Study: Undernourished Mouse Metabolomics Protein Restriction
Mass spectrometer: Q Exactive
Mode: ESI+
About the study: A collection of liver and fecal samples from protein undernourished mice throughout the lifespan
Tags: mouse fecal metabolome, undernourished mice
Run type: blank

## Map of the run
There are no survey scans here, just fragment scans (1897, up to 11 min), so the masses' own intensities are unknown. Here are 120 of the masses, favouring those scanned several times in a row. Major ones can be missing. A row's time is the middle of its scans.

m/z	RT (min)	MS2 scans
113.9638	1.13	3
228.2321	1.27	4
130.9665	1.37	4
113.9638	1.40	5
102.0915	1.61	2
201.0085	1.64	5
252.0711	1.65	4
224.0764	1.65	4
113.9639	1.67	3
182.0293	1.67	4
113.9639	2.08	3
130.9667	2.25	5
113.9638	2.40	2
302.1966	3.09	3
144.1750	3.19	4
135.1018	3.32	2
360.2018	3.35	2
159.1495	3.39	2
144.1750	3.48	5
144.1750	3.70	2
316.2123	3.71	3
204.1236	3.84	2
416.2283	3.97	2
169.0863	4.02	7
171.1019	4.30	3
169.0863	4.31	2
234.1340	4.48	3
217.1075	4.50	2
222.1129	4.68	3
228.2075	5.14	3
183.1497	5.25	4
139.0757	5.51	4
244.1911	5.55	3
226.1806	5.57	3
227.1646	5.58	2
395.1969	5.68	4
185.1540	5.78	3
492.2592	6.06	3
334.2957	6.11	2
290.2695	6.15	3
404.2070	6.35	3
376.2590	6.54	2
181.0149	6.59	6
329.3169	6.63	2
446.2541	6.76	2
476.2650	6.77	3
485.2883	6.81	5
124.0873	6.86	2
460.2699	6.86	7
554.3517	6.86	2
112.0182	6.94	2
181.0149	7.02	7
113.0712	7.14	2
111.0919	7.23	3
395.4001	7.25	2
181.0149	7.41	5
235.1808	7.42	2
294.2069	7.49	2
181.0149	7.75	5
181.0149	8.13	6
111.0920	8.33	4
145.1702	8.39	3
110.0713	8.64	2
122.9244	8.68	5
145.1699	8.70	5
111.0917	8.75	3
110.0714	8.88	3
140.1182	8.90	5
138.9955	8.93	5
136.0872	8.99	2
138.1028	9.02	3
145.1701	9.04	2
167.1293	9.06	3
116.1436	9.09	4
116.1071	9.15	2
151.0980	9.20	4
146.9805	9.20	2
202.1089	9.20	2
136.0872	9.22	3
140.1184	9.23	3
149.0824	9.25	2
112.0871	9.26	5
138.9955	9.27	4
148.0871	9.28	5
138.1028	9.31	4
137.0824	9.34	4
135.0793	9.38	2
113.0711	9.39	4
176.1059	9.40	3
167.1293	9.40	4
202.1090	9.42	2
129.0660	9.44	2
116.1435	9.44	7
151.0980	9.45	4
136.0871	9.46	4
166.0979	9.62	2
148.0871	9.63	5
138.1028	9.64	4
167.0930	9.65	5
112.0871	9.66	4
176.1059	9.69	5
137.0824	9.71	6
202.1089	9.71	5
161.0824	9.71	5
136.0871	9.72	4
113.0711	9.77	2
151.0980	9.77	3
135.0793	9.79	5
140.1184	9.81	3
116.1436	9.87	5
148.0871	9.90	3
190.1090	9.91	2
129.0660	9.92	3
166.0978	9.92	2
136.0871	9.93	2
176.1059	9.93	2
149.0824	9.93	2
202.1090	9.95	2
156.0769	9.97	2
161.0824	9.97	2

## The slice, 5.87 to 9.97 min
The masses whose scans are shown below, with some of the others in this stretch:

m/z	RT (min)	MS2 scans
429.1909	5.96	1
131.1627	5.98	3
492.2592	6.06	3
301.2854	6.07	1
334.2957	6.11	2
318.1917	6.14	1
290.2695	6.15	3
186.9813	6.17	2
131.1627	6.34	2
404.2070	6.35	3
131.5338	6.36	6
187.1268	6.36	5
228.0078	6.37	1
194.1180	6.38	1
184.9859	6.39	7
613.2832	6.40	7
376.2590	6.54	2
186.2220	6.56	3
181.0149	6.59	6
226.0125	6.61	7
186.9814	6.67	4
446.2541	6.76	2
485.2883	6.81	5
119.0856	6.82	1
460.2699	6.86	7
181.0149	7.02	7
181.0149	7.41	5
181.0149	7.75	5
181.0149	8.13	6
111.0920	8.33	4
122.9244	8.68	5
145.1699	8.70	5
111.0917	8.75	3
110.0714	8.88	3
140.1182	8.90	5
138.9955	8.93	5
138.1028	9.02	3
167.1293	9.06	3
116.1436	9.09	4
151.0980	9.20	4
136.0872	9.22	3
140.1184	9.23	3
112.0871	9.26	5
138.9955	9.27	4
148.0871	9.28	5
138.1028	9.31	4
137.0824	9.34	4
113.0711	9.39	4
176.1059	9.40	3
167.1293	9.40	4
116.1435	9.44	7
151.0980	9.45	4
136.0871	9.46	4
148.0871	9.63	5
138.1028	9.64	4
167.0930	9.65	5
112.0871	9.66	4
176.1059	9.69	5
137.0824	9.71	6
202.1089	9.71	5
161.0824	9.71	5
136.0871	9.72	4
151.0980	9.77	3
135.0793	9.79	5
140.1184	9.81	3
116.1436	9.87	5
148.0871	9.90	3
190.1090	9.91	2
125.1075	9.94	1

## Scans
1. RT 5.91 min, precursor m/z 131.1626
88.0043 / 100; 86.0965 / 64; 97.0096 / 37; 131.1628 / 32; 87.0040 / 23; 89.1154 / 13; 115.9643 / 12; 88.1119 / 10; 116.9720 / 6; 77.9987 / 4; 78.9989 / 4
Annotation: The ion is C8H20N+. The selected precursor is its M+1 isotope peak.

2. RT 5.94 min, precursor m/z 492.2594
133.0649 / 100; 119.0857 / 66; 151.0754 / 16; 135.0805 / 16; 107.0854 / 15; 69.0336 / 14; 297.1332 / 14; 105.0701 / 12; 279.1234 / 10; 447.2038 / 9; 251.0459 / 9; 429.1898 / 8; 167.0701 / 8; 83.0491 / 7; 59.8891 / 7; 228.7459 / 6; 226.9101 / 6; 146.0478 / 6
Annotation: Formula candidates: C26H38NO8+, score 0.54. If C26H38NO8+: fragments: 429.1898 C24H29O7+, 297.1332 C15H21O6+, 279.1234 C15H19O5+, 167.0701 C9H11O3+, 151.0754 C9H11O2+, 135.0805 C9H11O+, 133.0649 C9H9O+, 119.0857 C9H11+, 107.0854 C8H11+, 105.0701 C8H9+, 83.0491 C5H7O+, 69.0336 C4H5O+.

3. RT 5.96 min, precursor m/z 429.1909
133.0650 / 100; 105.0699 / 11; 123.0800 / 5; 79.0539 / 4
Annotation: Ion formula probably C24H29O7+.
Assigned peaks:
133.0650 C9H9O+
123.0800 C8H11O+
105.0699 C8H9+
79.0539 C6H7+

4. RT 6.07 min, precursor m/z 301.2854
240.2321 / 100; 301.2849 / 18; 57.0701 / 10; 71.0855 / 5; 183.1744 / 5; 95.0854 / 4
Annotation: Likely lauramidopropyl dimethylamine oxide, CCCCCCCCCCCC(=O)NCCC[N+](C)(C)[O-] or a close isomer (C17H36N2O2, [M+H]+).
Assigned peaks:
301.2849 C17H37N2O2+ (precursor)
240.2321 C15H30NO+ (loss of C2H7NO)
183.1744 C12H23O+
95.0854 C7H11+
71.0855 C5H11+
57.0701 C4H9+

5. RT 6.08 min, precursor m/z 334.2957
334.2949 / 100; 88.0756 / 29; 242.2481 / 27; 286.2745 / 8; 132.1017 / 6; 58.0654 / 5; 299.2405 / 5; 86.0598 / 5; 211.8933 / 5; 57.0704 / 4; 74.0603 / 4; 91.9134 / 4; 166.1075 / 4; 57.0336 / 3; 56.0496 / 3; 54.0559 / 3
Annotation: The ion is C18H40NO4+.
Assigned peaks:
334.2949 C18H40NO4+ (precursor)
286.2745 C17H36NO2+ (loss of CH4O2)
242.2481 C15H32NO+ (loss of C3H8O3)
166.1075 C6H16NO4+
132.1017 C6H14NO2+
88.0756 C4H10NO+
86.0598 C4H8NO+
74.0603 C3H8NO+
58.0654 C3H8N+
57.0704 C4H9+
57.0336 C3H5O+
56.0496 C3H6N+

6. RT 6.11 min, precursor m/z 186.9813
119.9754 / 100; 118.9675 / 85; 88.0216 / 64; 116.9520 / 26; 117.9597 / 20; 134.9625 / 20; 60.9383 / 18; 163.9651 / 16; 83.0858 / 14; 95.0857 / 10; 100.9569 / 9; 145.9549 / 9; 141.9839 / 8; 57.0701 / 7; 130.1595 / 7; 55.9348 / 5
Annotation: Likely inorganic or metal-containing ion.

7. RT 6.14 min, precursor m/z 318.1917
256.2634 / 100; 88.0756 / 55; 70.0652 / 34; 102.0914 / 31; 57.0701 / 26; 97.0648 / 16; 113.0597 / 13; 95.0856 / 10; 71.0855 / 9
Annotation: Ion formula probably C15H28NO6+. The call may need more than this one scan.
Assigned peaks:
113.0597 C6H9O2+
97.0648 C6H9O+
95.0856 C7H11+
71.0855 C5H11+
57.0701 C4H9+

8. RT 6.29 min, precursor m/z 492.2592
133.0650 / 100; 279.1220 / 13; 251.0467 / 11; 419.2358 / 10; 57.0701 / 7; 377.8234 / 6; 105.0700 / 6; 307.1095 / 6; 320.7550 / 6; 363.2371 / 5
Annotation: Ion formula probably C26H38NO8+.
Assigned peaks:
279.1220 C15H19O5+
133.0650 C9H9O+
105.0700 C8H9+
57.0701 C4H9+

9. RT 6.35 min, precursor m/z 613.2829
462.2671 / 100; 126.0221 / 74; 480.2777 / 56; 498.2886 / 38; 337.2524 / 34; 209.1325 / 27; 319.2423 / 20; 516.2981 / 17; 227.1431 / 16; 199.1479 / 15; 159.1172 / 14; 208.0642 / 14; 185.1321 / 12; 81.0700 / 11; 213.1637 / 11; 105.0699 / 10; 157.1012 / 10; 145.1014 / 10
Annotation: The ion is C26H49N2O10S2+.
Assigned peaks:
516.2981 C26H46NO7S+ (loss of H3NO3S)
227.1431 C16H19O+
213.1637 C16H21+
208.0642 C7H14NO4S+
199.1479 C15H19+
185.1321 C14H17+
159.1172 C12H15+
157.1012 C12H13+
145.1014 C11H13+
126.0221 C2H8NO3S+
105.0699 C8H9+
81.0700 C6H9+

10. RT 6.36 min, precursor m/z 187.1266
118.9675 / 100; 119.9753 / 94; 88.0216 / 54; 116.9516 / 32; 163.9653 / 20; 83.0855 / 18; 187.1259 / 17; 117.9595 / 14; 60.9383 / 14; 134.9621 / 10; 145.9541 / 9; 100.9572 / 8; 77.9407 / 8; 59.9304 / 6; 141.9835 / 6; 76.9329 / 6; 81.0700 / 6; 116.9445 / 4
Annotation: Ion formula probably C9H19N2S+. Some main peaks are unassigned, so the spectrum may be mixed.

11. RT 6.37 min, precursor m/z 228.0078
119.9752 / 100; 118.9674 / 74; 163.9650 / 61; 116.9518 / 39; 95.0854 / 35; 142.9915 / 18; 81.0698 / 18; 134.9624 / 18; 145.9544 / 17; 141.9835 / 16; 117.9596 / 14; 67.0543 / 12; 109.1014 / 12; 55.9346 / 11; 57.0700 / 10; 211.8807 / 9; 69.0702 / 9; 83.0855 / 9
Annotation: Likely inorganic or metal-containing ion.

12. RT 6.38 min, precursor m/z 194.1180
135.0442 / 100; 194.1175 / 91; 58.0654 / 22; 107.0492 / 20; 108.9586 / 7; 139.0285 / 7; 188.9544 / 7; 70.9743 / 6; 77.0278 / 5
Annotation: [M]+ of C11H16NO2; a weak lead is (4-carboxyphenyl)methyl-trimethylazanium, C[N+](C)(C)Cc1ccc(C(=O)O)cc1 or something close to it.
Assigned peaks:
194.1175 C11H16NO2+ (precursor)
135.0442 C8H7O2+ (loss of C3H9N)
107.0492 C7H7O+ (loss of C4H9NO)
58.0654 C3H8N+
Ranked candidates for C11H16NO2 [M]+:
(4-carboxyphenyl)methyl-trimethylazanium, C[N+](C)(C)Cc1ccc(C(=O)O)cc1 (34%)
(3-carboxyphenyl)methyl-trimethylazanium, C[N+](C)(C)Cc1cccc(C(=O)O)c1 (6%)
something else (60%)

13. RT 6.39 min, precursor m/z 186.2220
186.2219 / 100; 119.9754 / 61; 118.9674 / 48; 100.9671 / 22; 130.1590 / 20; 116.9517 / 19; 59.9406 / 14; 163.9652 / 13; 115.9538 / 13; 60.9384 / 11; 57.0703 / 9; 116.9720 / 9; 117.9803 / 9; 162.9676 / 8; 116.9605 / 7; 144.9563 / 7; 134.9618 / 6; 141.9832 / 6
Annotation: The ion is C12H28N+. Some main peaks are unassigned, so the spectrum may be mixed.

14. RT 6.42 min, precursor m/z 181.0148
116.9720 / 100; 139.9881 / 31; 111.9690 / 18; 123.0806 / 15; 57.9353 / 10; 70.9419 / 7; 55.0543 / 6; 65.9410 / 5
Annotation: Likely inorganic or metal-containing ion.

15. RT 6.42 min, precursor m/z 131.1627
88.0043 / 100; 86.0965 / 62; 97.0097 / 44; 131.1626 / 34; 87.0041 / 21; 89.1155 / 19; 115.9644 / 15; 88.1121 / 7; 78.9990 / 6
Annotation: The ion is C8H20N+. The selected precursor is its M+1 isotope peak.

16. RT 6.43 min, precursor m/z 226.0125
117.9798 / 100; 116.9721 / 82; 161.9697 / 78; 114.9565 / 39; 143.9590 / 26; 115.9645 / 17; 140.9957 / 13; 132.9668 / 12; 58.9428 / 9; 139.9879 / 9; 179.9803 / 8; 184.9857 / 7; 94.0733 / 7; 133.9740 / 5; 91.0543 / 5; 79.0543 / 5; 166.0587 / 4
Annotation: Likely inorganic or metal-containing ion.

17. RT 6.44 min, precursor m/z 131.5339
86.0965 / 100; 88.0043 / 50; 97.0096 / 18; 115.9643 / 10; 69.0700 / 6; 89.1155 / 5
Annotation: No annotation.

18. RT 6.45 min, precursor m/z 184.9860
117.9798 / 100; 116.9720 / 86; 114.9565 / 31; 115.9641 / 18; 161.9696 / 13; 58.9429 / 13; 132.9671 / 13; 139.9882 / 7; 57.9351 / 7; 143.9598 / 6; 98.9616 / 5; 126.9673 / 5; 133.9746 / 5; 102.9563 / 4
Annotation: Likely inorganic or metal-containing ion.

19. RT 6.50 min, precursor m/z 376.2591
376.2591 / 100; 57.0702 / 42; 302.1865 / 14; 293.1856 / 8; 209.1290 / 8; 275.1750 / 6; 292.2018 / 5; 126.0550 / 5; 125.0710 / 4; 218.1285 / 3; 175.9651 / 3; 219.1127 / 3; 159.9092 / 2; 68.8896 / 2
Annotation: [M+H]+ of C21H33N3O3, probably CC(C)(C)C(=O)Nc1cc(NC(=O)C(C)(C)C)cc(NC(=O)C(C)(C)C)c1. Class: Benzene and substituted derivatives.
Assigned peaks:
376.2591 C21H34N3O3+ (precursor)
302.1865 C17H24N3O2+ (loss of C4H10O)
293.1856 C16H25N2O3+ (loss of C5H9N)
292.2018 C16H26N3O2+ from *Nc1cc(NC(=O)C(C)(C)C)cc(NC(=O)C(C)(C)C)c1
275.1750 C16H23N2O2+ from *c1cc(NC(=O)C(C)(C)C)cc(NC(=O)C(C)(C)C)c1
219.1127 C12H15N2O2+
218.1285 C12H16N3O+
209.1290 C11H17N2O2+
126.0550 C6H8NO2+
125.0710 C6H9N2O+
57.0702 C4H9+ from *C(C)(C)C
Ranked candidates for C21H33N3O3 [M+H]+:
CC(C)(C)C(=O)Nc1cc(NC(=O)C(C)(C)C)cc(NC(=O)C(C)(C)C)c1 (74%)
something else (26%)

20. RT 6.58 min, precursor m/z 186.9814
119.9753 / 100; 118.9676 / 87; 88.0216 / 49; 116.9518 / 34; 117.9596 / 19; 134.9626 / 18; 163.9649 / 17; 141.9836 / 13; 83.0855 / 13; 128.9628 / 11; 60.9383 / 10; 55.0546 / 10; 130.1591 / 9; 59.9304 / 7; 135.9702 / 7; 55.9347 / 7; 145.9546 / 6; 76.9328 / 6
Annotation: Likely inorganic or metal-containing ion.

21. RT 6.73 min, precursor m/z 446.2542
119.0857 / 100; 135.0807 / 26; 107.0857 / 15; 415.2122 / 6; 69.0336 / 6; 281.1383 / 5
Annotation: The ion is C25H36NO6+.
Assigned peaks:
415.2122 C24H31O6+ (loss of CH5N)
281.1383 C15H21O5+
135.0807 C9H11O+
119.0857 C9H11+
107.0857 C8H11+
69.0336 C4H5O+

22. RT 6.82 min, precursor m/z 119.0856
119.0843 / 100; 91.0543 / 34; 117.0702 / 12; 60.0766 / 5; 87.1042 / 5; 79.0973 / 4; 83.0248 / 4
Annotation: The ion is C9H11+.
Assigned peaks:
119.0843 C9H11+ (precursor)
91.0543 C7H7+ (loss of C2H4)

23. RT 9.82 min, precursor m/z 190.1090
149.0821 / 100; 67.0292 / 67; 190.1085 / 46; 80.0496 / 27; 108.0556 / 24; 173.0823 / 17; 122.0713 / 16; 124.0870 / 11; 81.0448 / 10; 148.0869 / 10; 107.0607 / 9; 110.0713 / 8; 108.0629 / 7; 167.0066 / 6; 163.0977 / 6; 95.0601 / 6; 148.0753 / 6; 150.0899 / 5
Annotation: The ion is C9H12N5+.
Assigned peaks:
190.1085 C9H12N5+ (precursor)
173.0823 C9H9N4+ (loss of NH3)
163.0977 C8H11N4+ (loss of HCN)
149.0821 C7H9N4+ (loss of C2H3N)
148.0869 C8H10N3+ (loss of CH2N2)
124.0870 C6H10N3+ (loss of C3H2N2)
122.0713 C6H8N3+ (loss of C3H4N2)
110.0713 C5H8N3+ (loss of C4H4N2)
108.0556 C5H6N3+ (loss of C4H6N2)
107.0607 C6H7N2+ (loss of C3H5N3)
95.0601 C5H7N2+ (loss of C4H5N3)
81.0448 C4H5N2+
80.0496 C5H6N+
67.0292 C3H3N2+

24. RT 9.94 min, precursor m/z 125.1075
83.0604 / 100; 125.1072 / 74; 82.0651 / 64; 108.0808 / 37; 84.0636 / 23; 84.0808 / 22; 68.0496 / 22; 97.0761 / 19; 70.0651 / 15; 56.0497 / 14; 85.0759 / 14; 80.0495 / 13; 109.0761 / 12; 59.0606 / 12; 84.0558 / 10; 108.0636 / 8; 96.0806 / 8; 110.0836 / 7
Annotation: The ion is C7H13N2+.
Assigned peaks:
125.1072 C7H13N2+ (precursor)
109.0761 C6H9N2+ (loss of CH4)
108.0808 C7H10N+ (loss of NH3)
97.0761 C5H9N2+ (loss of C2H4)
96.0806 C6H10N+ (loss of CH3N)
85.0759 C4H9N2+ (loss of C3H4)
84.0808 C5H10N+ (loss of C2H3N)
83.0604 C4H7N2+ (loss of C3H6)
82.0651 C5H8N+ (loss of C2H5N)
80.0495 C5H6N+ (loss of C2H7N)
70.0651 C4H8N+ (loss of C3H5N)
68.0496 C4H6N+ (loss of C3H7N)
59.0606 C2H7N2+ (loss of C5H6)
56.0497 C3H6N+ (loss of C4H7N)

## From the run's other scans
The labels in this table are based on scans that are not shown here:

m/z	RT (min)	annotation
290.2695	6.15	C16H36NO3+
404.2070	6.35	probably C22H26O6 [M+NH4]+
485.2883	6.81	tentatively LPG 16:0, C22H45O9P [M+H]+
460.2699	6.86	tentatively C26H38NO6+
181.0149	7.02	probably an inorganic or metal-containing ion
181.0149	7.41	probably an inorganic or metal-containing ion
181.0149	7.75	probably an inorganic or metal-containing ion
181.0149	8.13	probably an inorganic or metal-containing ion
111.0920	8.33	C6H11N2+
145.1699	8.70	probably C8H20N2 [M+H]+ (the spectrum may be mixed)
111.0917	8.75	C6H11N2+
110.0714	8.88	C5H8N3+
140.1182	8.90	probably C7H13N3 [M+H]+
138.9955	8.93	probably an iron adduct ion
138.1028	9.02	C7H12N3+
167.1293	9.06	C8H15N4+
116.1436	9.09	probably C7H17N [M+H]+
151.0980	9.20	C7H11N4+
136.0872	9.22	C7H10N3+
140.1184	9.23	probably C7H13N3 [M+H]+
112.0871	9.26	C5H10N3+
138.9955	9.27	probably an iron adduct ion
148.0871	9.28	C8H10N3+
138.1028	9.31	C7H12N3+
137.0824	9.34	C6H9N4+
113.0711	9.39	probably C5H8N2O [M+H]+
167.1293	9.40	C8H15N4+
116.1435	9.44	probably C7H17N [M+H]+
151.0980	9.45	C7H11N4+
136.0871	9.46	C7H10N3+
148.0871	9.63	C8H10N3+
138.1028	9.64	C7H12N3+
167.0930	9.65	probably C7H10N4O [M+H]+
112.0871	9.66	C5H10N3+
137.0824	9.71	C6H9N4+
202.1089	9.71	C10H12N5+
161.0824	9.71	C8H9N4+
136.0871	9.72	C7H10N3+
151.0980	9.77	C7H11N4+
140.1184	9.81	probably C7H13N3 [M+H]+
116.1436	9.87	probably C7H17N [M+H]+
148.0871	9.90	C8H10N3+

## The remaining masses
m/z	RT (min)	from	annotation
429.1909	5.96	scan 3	tentatively C24H29O7+
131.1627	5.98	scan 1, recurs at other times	perhaps an isotope peak of C8H20N+ (perhaps background, or a peak's tail)
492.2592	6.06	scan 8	tentatively C26H38NO8+
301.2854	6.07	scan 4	likely lauramidopropyl dimethylamine oxide or an isomer, C17H36N2O2 [M+H]+, usually a lab contaminant
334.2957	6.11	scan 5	C18H40NO4+
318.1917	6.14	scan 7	tentatively C15H28NO6+
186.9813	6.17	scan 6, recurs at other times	probably an inorganic or metal-containing ion (perhaps background, or a peak's tail)
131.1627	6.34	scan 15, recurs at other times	perhaps an isotope peak of C8H20N+ (perhaps background, or a peak's tail)
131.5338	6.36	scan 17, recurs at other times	not assigned (perhaps background, or a peak's tail)
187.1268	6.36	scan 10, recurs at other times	tentatively C9H19N2S+ (the spectrum may be mixed) (perhaps background, or a peak's tail)
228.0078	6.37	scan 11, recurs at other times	probably an inorganic or metal-containing ion (perhaps background, or a peak's tail)
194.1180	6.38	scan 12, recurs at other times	tentatively (4-carboxyphenyl)methyl-trimethylazanium or an isomer, C11H16NO2 [M]+, usually a lab contaminant (perhaps background, or a peak's tail)
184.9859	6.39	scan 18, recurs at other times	probably an inorganic or metal-containing ion (perhaps background, or a peak's tail)
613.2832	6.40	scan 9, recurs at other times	C26H49N2O10S2+ (perhaps background, or a peak's tail)
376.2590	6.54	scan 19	likely CC(C)(C)C(=O)Nc1cc(NC(=O)C(C)(C)C)cc(NC(=O)C(C)(C)C)c1, C21H33N3O3 [M+H]+, usually a lab contaminant
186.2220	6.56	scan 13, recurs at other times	probably C12H28N+ (the spectrum may be mixed) (perhaps background, or a peak's tail)
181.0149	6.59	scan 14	probably an inorganic or metal-containing ion
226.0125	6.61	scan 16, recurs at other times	probably an inorganic or metal-containing ion (perhaps background, or a peak's tail)
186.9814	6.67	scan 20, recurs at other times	probably an inorganic or metal-containing ion (perhaps background, or a peak's tail)
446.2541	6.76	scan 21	C25H36NO6+
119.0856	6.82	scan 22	C9H11+
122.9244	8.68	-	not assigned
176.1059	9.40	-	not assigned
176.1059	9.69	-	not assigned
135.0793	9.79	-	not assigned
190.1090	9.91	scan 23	C9H12N5+
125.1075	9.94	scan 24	C7H13N2+